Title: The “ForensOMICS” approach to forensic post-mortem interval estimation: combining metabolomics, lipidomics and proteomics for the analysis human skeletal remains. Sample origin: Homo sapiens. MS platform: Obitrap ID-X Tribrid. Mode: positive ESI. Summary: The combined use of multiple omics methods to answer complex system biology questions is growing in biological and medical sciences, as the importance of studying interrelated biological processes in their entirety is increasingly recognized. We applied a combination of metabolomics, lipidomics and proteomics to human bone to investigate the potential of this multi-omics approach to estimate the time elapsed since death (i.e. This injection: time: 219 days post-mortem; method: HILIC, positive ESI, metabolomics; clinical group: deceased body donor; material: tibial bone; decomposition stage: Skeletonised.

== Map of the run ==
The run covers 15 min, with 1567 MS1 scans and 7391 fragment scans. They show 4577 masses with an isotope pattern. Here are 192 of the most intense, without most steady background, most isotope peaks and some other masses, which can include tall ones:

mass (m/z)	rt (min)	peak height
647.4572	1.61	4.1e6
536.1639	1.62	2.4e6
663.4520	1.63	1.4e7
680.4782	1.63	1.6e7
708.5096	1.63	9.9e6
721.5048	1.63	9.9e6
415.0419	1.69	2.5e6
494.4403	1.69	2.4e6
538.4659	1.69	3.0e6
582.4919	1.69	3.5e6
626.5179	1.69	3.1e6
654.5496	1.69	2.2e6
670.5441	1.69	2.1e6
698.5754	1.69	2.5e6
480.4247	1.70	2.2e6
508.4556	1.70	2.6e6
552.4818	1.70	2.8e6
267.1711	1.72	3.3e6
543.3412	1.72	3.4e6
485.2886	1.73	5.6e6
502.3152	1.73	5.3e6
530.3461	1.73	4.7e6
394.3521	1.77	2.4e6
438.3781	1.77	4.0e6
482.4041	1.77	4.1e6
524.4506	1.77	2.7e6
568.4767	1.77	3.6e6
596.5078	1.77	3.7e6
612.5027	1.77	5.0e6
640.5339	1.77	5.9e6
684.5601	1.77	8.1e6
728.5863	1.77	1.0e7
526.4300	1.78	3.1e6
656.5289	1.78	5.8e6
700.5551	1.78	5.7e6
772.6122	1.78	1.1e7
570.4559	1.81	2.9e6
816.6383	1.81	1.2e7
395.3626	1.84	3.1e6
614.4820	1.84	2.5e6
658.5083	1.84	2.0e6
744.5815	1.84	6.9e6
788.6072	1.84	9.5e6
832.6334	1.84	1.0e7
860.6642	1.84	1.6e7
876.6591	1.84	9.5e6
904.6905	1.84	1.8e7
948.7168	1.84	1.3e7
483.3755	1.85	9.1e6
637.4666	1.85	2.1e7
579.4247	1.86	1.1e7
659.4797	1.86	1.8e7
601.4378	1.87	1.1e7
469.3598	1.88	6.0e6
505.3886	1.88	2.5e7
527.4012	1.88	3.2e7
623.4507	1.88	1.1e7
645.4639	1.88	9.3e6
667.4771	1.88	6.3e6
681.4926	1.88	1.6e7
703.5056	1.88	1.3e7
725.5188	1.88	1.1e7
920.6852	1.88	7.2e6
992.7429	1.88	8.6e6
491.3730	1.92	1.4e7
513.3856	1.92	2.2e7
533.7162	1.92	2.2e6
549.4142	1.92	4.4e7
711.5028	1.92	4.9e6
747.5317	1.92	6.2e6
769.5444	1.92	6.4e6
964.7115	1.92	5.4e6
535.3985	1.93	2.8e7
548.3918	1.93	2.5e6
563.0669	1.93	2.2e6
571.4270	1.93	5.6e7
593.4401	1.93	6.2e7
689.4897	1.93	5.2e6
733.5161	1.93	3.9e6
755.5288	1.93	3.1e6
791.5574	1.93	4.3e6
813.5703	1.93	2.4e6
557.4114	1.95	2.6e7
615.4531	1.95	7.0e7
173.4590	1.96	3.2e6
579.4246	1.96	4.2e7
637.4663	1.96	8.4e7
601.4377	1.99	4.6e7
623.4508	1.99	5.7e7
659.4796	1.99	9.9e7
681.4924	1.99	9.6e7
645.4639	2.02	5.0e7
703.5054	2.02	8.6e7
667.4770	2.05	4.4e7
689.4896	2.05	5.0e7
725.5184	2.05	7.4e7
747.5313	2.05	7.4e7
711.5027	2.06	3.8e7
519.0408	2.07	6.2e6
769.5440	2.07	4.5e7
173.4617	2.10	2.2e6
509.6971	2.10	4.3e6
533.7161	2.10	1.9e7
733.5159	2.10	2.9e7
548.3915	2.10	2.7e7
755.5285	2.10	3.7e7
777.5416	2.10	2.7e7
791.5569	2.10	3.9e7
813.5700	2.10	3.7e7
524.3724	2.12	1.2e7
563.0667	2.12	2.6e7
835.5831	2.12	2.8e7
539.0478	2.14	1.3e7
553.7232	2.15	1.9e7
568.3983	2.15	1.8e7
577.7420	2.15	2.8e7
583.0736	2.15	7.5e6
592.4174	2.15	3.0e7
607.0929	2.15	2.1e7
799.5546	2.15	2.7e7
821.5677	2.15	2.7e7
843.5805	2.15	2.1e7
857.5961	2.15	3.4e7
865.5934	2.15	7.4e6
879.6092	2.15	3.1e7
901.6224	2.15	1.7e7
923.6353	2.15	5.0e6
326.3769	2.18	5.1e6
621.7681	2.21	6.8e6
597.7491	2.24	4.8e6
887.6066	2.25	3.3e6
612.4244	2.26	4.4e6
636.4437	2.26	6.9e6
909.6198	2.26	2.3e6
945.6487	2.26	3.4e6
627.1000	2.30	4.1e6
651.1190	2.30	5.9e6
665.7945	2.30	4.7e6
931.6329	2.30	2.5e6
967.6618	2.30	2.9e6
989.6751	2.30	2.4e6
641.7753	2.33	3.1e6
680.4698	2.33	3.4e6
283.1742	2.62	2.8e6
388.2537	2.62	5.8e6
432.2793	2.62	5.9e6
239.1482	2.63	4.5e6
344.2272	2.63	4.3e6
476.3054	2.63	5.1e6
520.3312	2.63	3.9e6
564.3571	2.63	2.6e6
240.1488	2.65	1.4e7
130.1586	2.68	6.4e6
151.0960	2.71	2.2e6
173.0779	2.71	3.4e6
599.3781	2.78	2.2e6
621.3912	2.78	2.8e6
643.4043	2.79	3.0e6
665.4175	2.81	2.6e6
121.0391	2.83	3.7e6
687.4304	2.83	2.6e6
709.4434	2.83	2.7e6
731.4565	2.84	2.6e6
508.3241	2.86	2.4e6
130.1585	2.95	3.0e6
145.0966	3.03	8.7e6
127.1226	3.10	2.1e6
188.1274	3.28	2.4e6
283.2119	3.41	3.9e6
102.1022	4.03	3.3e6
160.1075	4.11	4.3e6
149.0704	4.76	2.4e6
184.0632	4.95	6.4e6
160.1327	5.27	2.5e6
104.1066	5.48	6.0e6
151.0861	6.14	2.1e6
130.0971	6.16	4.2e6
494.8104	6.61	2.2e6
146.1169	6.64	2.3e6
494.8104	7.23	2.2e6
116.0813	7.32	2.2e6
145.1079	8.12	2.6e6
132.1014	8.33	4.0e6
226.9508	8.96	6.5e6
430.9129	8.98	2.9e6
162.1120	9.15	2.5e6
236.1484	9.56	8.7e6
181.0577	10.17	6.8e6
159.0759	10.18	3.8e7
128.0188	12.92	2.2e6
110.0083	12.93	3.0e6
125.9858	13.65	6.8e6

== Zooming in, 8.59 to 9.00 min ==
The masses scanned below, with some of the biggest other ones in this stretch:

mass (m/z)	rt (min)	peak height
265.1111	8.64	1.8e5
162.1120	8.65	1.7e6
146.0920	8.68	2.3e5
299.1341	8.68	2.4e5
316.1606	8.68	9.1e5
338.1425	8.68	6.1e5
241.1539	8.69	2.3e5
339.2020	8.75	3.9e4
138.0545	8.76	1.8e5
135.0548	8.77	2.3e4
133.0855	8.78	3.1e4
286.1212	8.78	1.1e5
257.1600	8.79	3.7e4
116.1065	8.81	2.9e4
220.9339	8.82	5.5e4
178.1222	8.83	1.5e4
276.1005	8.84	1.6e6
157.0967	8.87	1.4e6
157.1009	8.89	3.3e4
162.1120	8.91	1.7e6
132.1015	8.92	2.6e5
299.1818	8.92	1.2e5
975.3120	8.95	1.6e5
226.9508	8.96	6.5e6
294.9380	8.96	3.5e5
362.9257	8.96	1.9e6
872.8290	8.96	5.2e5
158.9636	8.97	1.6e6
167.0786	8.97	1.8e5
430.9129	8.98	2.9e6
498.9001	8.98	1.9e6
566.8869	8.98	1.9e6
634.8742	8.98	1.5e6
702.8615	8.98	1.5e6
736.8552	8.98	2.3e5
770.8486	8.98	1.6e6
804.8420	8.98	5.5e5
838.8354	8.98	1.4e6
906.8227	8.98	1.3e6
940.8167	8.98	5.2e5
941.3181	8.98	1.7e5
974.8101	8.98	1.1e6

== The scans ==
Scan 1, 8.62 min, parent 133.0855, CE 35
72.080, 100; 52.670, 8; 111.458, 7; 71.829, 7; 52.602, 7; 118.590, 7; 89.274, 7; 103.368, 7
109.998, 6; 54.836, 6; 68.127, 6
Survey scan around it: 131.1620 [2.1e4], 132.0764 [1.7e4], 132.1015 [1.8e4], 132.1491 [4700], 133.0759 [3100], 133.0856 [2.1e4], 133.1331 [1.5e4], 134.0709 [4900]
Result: Best ion formula, uncertain: C6H13O3+. May be an in-source fragment. Some main peaks are unassigned, so the spectrum may be mixed.

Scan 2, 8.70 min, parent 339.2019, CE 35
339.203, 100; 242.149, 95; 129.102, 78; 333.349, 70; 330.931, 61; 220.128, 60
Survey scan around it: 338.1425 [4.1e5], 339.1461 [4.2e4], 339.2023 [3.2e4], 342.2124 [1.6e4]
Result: Ion C16H27N4O4+, likely [M+H]+ of C16H26N4O4; structure open. Likely class: Carboxylic acids and derivatives. A better scan would help confirm this. The spectrum may be mixed.
Peak assignments: 129.102 = C6H13N2O+; 220.128 = C8H18N3O4+; 242.149 = C11H20N3O3+ (loss of C5H7NO); 339.203 = C16H27N4O4+ (precursor)

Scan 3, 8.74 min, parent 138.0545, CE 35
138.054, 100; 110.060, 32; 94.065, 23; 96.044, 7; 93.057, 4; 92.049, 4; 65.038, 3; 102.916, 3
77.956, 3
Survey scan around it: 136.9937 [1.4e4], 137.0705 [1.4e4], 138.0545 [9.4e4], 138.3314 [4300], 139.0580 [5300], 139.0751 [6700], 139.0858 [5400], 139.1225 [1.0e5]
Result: Ion formula C7H8NO2+; adduct and structure open. Likely class: Pyridines and derivatives.
Peak assignments: 65.038 = C5H5+ (loss of C2H3NO2); 92.049 = C6H6N+ (loss of CH2O2); 93.057 = C6H7N+•; 94.065 = C6H8N+ (loss of CO2); 96.044 = C5H6NO+ (loss of C2H2O); 110.060 = C6H8NO+ (loss of CO); 138.054 = C7H8NO2+ (precursor)

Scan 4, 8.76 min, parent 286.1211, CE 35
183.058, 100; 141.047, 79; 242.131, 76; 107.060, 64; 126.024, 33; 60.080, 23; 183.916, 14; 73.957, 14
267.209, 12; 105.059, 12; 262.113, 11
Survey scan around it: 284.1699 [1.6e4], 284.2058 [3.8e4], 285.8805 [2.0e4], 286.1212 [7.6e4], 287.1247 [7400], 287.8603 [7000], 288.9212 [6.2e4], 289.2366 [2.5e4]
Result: Best ion formula, uncertain: C12H20N3O3S+.
Peak assignments: 60.080 = C3H10N+; 107.060 = C6H7N2+; 126.024 = C5H6N2S+•; 141.047 = C6H9N2S+; 183.058 = C8H11N2OS+; 242.131 = C11H20N3OS+ (loss of CO2)

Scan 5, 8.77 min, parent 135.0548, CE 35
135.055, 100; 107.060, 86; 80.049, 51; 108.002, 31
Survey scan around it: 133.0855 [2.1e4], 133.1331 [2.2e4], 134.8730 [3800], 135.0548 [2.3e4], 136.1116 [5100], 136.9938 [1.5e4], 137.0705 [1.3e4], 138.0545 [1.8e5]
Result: Ion formula C7H7N2O+; adduct and structure open.
Peak assignments: 80.049 = C5H6N+ (loss of C2HNO); 107.060 = C6H7N2+ (loss of CO); 135.055 = C7H7N2O+ (precursor)

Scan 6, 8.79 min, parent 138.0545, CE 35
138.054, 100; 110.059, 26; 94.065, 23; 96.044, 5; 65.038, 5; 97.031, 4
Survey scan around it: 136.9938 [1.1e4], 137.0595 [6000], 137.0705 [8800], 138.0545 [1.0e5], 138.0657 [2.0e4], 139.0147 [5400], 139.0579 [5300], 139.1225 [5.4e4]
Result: Ion formula C7H8NO2+; adduct and structure open.
Peak assignments: 65.038 = C5H5+ (loss of C2H3NO2); 94.065 = C6H8N+ (loss of CO2); 96.044 = C5H6NO+ (loss of C2H2O); 110.059 = C6H8NO+ (loss of CO); 138.054 = C7H8NO2+ (precursor)

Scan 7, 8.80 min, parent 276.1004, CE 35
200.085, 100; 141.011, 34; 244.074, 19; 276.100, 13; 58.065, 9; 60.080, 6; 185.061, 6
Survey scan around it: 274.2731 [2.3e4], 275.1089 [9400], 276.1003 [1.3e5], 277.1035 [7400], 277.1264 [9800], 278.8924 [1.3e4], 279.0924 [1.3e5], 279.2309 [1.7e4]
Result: Formula C10H17N3O4S ([M+H]+), rings plus double bonds: 4. No structure assigned.
Peak assignments: 58.065 = C3H8N+; 60.080 = C3H10N+; 141.011 = C5H5N2OS+; 200.085 = C8H14N3OS+ (loss of C2H4O3); 244.074 = C9H14N3O3S+ (loss of CH4O); 276.100 = C10H18N3O4S+ (precursor)

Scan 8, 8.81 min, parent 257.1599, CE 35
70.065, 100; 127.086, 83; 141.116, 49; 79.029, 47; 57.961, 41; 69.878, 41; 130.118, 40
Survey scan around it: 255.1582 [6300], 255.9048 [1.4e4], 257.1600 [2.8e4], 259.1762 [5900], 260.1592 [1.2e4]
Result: Ion C11H21N4O3+, likely [M+H]+ of C11H20N4O3; structure open. A better scan would help confirm this.
Peak assignments: 70.065 = C4H8N+; 79.029 = C4H3N2+; 127.086 = C6H11N2O+

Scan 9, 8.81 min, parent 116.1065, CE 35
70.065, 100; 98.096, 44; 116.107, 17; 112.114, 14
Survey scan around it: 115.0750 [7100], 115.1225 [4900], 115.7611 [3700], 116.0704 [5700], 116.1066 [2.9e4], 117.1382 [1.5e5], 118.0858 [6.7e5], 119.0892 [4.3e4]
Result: Ion formula C6H14NO+; adduct and structure open.
Peak assignments: 70.065 = C4H8N+ (loss of C2H6O); 98.096 = C6H12N+ (loss of H2O); 116.107 = C6H14NO+ (precursor)

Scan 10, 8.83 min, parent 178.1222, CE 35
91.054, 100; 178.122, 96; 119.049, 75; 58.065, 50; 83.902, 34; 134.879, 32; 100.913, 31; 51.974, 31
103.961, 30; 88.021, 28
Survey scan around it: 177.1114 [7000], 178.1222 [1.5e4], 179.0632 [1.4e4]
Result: Ion C11H16NO+, likely [M+H]+ of C11H15NO; structure open.
Peak assignments: 58.065 = C3H8N+; 91.054 = C7H7+ (loss of C4H9NO); 119.049 = C8H7O+ (loss of C3H9N); 178.122 = C11H16NO+ (precursor)

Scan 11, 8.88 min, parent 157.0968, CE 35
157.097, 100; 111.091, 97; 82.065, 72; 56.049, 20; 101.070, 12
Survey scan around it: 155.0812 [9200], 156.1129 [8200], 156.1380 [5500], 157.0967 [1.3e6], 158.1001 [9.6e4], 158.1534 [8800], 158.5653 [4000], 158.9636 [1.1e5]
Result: Ion formula C7H13N2O2+; adduct and structure open. Likely class: Carboxylic acids and derivatives. May be an in-source fragment.
Peak assignments: 56.049 = C3H6N+; 82.065 = C5H8N+ (loss of C2H5NO2); 101.070 = C4H9N2O+ (loss of C3H4O); 111.091 = C6H11N2+ (loss of CH2O2); 157.097 = C7H13N2O2+ (precursor)

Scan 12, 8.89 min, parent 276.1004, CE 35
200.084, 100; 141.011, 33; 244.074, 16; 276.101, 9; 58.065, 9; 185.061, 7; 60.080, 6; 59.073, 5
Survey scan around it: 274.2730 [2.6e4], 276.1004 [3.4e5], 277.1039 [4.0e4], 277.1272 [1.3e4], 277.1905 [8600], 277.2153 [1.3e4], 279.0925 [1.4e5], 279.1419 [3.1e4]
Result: Best formula C10H17N3O4S as [M+H]+; not identified further.
Peak assignments: 58.065 = C3H8N+; 60.080 = C3H10N+; 141.011 = C5H5N2OS+; 200.084 = C8H14N3OS+ (loss of C2H4O3); 244.074 = C9H14N3O3S+ (loss of CH4O); 276.101 = C10H18N3O4S+ (precursor)

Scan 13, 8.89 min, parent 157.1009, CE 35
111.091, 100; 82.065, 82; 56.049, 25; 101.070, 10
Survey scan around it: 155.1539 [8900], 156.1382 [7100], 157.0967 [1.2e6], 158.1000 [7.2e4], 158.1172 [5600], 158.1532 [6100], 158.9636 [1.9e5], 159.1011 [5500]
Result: Formula: undetermined. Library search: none. The spectrum may be mixed.

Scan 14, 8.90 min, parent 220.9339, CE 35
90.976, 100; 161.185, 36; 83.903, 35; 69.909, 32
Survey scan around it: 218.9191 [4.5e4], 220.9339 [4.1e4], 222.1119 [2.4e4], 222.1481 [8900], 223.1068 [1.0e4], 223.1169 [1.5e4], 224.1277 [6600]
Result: Reads as inorganic or metal-containing ion.

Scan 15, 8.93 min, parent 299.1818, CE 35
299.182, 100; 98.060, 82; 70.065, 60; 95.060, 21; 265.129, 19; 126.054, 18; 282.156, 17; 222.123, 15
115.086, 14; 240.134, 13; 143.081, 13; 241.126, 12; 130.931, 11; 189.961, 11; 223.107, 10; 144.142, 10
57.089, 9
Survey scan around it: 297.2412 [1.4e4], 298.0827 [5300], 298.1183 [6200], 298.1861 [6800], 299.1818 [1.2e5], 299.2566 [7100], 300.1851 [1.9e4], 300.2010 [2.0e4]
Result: Ion C12H23N6O3+, likely [M+H]+ of C12H22N6O3; structure open. Likely class: Carboxylic acids and derivatives.
Structure candidates for C12H22N6O3 [M+H]+, most likely first: NC(=O)C(CCCN=C(N)N)NC(=O)CN1CCCC1=O (in silico): 9%; NC(=O)C(CCCN=C(N)N)NC(=O)C1CCCN1C=O (in silico): 5%; something else: 86%
Peak assignments: 70.065 = C4H8N+; 95.060 = C5H7N2+; 98.060 = C5H8NO+; 115.086 = C5H11N2O+; 126.054 = C6H8NO2+; 143.081 = C6H11N2O2+; 222.123 = C11H16N3O2+ (loss of CH7N3O); 240.134 = C11H18N3O3+ (loss of CH5N3); 299.182 = C12H23N6O3+ (precursor)

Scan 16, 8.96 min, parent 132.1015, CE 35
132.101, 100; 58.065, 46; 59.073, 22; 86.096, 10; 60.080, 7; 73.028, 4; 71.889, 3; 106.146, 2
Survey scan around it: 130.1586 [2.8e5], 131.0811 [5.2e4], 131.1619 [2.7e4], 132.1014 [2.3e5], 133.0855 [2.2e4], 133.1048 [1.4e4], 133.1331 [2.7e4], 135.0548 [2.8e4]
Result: Likely Beta-alanine betaine, C[N+](C)(C)CCC(=O)[O-] or a close isomer (C6H13NO2, [M+H]+). Likely class: Organonitrogen compounds.
Peak assignments: 58.065 = C3H8N+ dimethyliminium; 60.080 = C3H10N+ protonated trimethylamine; 73.028 = C3H5O2+ (loss of C3H9N); 86.096 = C5H12N+ (loss of CH2O2); 132.101 = C6H14NO2+ (precursor)

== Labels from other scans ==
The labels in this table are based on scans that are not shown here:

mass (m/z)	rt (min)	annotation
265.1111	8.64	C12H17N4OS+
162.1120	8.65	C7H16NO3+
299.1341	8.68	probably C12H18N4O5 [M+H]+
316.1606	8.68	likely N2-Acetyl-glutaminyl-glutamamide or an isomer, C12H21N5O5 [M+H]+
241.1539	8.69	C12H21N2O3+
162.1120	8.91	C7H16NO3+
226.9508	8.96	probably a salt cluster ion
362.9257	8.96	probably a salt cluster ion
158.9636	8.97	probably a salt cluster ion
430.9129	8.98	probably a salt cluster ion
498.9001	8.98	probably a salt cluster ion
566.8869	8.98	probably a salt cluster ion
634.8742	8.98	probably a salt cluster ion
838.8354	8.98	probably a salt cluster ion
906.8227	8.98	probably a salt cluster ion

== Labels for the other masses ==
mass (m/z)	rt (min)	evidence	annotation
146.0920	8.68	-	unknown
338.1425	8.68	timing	probably [M+Na]+ of the molecule that gives 316.1606 (likely N2-Acetyl-glutaminyl-glutamamide or an isomer)
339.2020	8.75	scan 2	probably C16H26N4O4 [M+H]+ (the spectrum may be mixed)
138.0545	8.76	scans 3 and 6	C7H8NO2+
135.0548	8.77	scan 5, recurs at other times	C7H7N2O+ (perhaps background, or a peak's tail)
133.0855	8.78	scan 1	tentatively C6H13O3+ (the spectrum may be mixed)
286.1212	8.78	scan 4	tentatively C12H20N3O3S+
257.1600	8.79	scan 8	probably C11H20N4O3 [M+H]+
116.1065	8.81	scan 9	C6H14NO+
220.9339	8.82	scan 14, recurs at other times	probably an inorganic or metal-containing ion (perhaps background, or a peak's tail)
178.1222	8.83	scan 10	probably C11H15NO [M+H]+
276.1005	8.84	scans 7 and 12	probably C10H17N3O4S [M+H]+
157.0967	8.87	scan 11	C7H13N2O2+
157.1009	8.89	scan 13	unknown
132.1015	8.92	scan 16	likely Beta-alanine betaine or an isomer, C6H13NO2 [M+H]+
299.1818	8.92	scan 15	probably C12H22N6O3 [M+H]+
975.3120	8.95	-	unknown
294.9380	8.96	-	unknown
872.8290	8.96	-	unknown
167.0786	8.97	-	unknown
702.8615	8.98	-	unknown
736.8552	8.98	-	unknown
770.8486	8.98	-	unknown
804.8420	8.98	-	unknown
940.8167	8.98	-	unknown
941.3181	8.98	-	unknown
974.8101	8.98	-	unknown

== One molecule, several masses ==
- At 8.68 min, 2 masses probably come from one molecule, likely N2-Acetyl-glutaminyl-glutamamide or an isomer (C12H21N5O5): 316.1606 [M+H]+ and 338.1425 [M+Na]+.